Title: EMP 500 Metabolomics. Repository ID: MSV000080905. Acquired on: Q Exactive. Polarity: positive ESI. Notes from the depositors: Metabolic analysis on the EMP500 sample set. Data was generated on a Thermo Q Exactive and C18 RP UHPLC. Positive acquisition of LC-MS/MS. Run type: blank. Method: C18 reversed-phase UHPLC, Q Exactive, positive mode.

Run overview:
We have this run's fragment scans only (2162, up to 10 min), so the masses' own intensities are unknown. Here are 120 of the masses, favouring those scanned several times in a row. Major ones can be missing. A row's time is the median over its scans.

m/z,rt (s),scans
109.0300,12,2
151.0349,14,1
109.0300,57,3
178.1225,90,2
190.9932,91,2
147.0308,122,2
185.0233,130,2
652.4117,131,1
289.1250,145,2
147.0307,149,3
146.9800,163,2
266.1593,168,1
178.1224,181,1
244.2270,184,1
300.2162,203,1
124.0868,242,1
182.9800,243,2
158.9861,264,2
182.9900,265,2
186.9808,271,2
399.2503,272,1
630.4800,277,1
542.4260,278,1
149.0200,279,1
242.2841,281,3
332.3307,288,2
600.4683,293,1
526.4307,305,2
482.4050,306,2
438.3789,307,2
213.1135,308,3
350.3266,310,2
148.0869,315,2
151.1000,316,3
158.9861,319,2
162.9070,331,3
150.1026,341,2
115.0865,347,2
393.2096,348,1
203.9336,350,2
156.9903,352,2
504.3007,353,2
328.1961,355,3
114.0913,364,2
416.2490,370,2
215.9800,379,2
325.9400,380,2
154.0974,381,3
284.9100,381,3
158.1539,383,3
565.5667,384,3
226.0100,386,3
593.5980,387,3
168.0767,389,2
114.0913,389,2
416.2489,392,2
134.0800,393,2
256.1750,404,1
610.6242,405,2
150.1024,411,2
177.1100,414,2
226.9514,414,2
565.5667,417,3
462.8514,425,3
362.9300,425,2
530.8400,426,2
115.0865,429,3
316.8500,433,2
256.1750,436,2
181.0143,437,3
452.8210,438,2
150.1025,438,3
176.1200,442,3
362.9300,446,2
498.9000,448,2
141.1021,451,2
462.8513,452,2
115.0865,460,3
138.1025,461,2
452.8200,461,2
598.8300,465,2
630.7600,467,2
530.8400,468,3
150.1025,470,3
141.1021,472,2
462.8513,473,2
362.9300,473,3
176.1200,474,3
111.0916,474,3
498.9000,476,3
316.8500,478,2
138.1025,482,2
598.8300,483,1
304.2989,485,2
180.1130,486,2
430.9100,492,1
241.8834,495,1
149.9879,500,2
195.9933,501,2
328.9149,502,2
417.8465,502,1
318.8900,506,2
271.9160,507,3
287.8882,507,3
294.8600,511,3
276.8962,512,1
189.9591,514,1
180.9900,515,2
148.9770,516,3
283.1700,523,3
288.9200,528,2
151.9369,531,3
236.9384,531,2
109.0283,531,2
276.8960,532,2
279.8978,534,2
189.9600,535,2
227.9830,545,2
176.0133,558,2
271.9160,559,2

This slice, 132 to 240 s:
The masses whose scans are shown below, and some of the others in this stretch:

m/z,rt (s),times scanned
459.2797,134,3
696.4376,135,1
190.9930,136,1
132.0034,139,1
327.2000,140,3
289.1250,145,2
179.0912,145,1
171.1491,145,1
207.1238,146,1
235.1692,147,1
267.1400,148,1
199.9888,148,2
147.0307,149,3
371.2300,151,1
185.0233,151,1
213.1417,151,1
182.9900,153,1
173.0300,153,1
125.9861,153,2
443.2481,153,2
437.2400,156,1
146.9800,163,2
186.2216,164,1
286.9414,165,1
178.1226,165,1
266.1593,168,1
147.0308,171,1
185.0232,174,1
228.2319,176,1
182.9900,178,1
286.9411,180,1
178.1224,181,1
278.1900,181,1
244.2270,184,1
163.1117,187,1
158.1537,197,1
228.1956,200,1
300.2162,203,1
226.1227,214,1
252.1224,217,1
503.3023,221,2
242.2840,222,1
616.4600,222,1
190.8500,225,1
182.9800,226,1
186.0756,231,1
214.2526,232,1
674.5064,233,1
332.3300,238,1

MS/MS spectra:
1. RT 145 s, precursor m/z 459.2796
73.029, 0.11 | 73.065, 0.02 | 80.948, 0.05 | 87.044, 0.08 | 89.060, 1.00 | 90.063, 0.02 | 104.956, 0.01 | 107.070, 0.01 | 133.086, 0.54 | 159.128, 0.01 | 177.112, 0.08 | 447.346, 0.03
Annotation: Tentatively decaethylene glycol, OCCOCCOCCOCCOCCOCCOCCOCCOCCOCCO (C20H42O11, [M+H]+). Estimated probability 0.67. Class: Organooxygen compounds.
Ranked candidates for C20H42O11 [M+H]+: decaethylene glycol, OCCOCCOCCOCCOCCOCCOCCOCCOCCOCCO (0.67) | none of these (0.33)
Peak formulas, by exact mass: 73.029 C3H5O2+ | 87.044 C4H7O2+ | 89.060 C4H9O2+ | 133.086 C6H13O3+ | 177.112 C8H17O4+

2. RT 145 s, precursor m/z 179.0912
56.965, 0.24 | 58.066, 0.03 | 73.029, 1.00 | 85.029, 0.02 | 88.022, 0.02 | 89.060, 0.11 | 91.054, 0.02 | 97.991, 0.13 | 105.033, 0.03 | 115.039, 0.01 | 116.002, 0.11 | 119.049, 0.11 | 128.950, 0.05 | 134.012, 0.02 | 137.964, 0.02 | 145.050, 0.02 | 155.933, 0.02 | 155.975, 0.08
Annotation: Best ion formula, uncertain: C7H15O5+. Estimated probability 0.63.
Ranked candidates for C7H14O5 [M+H]+: 2-[2-(2-hydroxyethoxy)ethoxy]ethyl formate, O=COCCOCCOCCO (0.40) | none of these (0.60)
Peak formulas, by exact mass: 73.029 C3H5O2+ | 89.060 C4H9O2+ loss of C3H6O3

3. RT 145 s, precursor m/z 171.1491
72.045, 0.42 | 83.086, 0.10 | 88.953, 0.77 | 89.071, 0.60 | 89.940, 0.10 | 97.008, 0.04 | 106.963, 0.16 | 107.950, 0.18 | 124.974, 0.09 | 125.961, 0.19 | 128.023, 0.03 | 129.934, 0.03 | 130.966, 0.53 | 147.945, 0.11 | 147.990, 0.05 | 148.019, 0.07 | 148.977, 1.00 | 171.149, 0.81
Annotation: Composition C9H19N2O+; not identified further. This scan alone may not settle the call. Much of the strong signal is not assigned to this ion.

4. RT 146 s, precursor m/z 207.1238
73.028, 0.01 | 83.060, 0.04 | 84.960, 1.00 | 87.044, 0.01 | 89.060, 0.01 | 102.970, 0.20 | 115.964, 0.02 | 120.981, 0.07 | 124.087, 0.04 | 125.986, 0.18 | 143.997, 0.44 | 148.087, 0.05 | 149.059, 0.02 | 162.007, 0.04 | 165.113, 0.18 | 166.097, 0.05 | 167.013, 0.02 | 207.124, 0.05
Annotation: Best ion formula, uncertain: C10H15N4O+. This spectrum alone may not be enough to confirm it. Much of the strong signal is not assigned to this ion.

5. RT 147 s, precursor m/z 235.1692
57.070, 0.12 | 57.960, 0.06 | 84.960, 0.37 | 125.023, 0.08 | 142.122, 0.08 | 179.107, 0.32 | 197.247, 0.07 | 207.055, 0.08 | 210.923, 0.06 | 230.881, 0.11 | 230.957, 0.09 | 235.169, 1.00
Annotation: Best ion formula, uncertain: C15H23O2+.

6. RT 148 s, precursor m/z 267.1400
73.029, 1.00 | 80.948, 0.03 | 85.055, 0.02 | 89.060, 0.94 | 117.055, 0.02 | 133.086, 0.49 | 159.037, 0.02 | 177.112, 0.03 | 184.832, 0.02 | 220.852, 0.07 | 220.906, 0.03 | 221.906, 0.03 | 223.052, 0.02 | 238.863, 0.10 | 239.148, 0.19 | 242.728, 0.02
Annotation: Low-mass fragments fit 89.060 C4H9O2+, 73.029 C3H5O2+. Commonly read as 89.060 (polyethylene glycol unit), though other structures fit.

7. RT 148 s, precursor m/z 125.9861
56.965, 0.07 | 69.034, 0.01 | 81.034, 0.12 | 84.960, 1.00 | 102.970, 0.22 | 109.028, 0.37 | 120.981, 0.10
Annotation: Reads as inorganic or metal-containing ion. Estimated probability 0.80.

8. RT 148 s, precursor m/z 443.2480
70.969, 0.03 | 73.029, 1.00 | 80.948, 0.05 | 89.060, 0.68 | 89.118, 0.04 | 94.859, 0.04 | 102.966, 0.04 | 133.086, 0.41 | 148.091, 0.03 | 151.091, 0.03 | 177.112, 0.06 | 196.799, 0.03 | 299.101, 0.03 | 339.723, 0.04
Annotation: C19H39O11+; most likely C19H38O11 as [M+H]+. No structure assigned. Estimated probability 0.75.
Ranked candidates for C19H38O11 [M+H]+: O=COCCOCCOCCOCCOCCOCCOCCOCCOCCO (in silico) (0.17) | O=C(O)CCOCCOCCOCCOCCOCCOCCOCCOCCO (0.05) | none of these (0.78)
Peak formulas, by exact mass: 73.029 C3H5O2+ | 89.060 C4H9O2+ | 133.086 C6H13O3+ | 177.112 C8H17O4+

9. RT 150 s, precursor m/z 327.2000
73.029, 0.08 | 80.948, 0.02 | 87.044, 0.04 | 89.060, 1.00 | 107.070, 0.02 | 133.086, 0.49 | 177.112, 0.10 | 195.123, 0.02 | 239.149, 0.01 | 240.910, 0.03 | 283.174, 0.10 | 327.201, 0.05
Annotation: [M+H]+ of C14H30O8, probably heptaethylene glycol, OCCOCCOCCOCCOCCOCCOCCO. Estimated probability 0.74. Class: Organooxygen compounds.
Ranked candidates for C14H30O8 [M+H]+: heptaethylene glycol, OCCOCCOCCOCCOCCOCCOCCO (0.74) | none of these (0.26)
Peak formulas, by exact mass: 73.029 C3H5O2+ | 87.044 C4H7O2+ | 89.060 C4H9O2+ | 133.086 C6H13O3+ | 177.112 C8H17O4+ | 283.174 C12H27O7+ loss of C2H4O | 327.201 C14H31O8+ (precursor)

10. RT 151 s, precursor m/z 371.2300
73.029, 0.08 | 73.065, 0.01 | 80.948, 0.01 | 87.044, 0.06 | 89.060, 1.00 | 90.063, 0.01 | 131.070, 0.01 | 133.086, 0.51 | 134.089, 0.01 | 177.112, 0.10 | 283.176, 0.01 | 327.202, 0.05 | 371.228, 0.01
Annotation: [M+H]+ of C16H34O9; probably Octaethylene glycol, OCCOCCOCCOCCOCCOCCOCCOCCO or a near isomer. Estimated probability 0.77.
Ranked candidates for C16H34O9 [M+H]+: Octaethylene glycol, OCCOCCOCCOCCOCCOCCOCCOCCO (0.46) | none of these (0.54)
Peak formulas, by exact mass: 73.029 C3H5O2+ | 87.044 C4H7O2+ | 89.060 C4H9O2+ | 133.086 C6H13O3+ | 177.112 C8H17O4+ | 327.202 C14H31O8+ loss of C2H4O | 371.228 C16H35O9+ (precursor)

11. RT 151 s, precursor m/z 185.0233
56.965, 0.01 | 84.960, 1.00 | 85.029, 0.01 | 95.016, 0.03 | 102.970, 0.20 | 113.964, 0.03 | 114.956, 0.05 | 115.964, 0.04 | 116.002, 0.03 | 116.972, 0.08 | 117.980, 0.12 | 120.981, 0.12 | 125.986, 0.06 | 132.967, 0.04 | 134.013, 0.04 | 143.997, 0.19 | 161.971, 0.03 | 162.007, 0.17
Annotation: Likely calcium adduct ion: CaC5H9N2O3+. Estimated probability 0.93.

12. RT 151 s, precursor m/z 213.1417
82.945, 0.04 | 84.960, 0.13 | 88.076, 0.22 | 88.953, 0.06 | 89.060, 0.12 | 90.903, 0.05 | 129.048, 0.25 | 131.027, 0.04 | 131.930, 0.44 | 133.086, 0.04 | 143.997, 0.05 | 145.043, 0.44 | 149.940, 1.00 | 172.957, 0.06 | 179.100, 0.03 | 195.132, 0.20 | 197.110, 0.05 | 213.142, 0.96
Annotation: Neutral losses: H2O to 195.132.

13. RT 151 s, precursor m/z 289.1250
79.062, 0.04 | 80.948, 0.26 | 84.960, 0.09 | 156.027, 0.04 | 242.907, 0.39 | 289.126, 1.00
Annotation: Composition C11H22NaO7+; not identified further. Another ion of the same compound would help confirm this.

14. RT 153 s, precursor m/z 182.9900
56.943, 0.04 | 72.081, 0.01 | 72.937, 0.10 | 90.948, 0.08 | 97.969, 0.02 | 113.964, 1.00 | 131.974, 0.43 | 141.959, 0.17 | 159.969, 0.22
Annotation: Reads as inorganic or metal-containing ion. Estimated probability 0.80.

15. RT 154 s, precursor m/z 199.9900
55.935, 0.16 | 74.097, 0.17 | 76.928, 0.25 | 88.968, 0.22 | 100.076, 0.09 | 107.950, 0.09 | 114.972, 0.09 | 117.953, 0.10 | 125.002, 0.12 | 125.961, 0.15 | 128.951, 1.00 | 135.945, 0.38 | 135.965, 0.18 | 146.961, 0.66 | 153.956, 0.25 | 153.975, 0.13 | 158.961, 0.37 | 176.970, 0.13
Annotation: Reads as inorganic or metal-containing ion. Estimated probability 0.80.

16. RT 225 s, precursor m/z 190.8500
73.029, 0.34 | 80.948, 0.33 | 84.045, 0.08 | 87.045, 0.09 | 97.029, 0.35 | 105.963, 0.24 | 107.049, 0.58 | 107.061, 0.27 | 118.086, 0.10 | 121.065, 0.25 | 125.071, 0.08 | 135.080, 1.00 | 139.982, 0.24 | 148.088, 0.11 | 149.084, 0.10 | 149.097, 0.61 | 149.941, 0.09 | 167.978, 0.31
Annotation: No confident match or formula.

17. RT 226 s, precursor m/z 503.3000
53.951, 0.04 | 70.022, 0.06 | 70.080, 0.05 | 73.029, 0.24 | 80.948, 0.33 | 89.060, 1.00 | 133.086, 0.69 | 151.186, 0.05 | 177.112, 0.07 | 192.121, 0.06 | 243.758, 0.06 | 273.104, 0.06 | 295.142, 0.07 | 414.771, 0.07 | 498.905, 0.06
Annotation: Low-mass fragments fit 89.060 C4H9O2+, 73.029 C3H5O2+. Commonly read as 89.060 (polyethylene glycol unit), though other structures fit.

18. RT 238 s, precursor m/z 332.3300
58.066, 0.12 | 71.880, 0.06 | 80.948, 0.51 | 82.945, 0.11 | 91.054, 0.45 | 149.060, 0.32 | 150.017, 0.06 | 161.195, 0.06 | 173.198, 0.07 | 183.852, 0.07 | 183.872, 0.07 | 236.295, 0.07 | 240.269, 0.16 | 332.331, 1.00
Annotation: [M]+ of C23H42N; probably Benzyl-dimethyl-tetradecylammonium, CCCCCCCCCCCCCC[N+](C)(C)Cc1ccccc1 or a near isomer.

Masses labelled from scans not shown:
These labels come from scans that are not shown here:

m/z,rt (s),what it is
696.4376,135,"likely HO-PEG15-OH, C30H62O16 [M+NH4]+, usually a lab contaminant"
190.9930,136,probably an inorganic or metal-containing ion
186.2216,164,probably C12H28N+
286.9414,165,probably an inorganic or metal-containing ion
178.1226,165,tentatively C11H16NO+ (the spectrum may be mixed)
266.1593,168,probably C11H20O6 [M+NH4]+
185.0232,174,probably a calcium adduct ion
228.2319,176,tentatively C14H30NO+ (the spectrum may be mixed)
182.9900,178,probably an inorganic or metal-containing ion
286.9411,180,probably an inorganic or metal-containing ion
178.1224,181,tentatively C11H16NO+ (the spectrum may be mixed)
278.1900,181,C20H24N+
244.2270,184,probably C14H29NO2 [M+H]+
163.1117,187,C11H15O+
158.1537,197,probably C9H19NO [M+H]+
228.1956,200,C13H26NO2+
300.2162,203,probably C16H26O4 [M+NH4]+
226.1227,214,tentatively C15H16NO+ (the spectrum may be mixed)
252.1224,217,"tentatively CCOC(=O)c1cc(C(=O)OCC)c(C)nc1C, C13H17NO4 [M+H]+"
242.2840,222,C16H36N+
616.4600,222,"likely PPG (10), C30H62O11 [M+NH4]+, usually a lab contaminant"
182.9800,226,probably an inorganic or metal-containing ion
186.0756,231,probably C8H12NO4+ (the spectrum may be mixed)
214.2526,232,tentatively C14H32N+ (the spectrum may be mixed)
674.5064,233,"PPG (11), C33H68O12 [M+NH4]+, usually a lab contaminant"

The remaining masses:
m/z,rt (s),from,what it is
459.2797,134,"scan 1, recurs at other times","tentatively decaethylene glycol, C20H42O11 [M+H]+, usually a lab contaminant (perhaps background, or a peak's tail)"
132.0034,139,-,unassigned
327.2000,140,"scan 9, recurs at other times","likely heptaethylene glycol, C14H30O8 [M+H]+, usually a lab contaminant (perhaps background, or a peak's tail)"
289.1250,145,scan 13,probably C11H22NaO7+
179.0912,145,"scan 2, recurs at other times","tentatively C7H15O5+ (perhaps background, or a peak's tail)"
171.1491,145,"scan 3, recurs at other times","probably C9H19N2O+ (the spectrum may be mixed) (perhaps background, or a peak's tail)"
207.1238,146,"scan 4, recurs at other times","tentatively C10H15N4O+ (the spectrum may be mixed) (perhaps background, or a peak's tail)"
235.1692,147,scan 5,tentatively C15H23O2+
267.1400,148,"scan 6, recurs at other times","unassigned (perhaps background, or a peak's tail)"
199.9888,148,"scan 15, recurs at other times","probably an inorganic or metal-containing ion (perhaps background, or a peak's tail)"
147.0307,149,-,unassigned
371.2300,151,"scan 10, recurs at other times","likely Octaethylene glycol or an isomer, C16H34O9 [M+H]+, usually a lab contaminant (perhaps background, or a peak's tail)"
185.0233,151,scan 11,probably a calcium adduct ion
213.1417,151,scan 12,unassigned
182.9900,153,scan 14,probably an inorganic or metal-containing ion
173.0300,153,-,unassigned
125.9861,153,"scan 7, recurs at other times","probably an inorganic or metal-containing ion (perhaps background, or a peak's tail)"
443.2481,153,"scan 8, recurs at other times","probably C19H38O11 [M+H]+ (perhaps background, or a peak's tail)"
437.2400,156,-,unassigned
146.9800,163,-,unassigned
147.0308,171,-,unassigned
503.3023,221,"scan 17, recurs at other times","unassigned (perhaps background, or a peak's tail)"
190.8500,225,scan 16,unassigned
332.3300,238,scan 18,"likely Benzyl-dimethyl-tetradecylammonium or an isomer, C23H42N [M]+, usually a lab contaminant"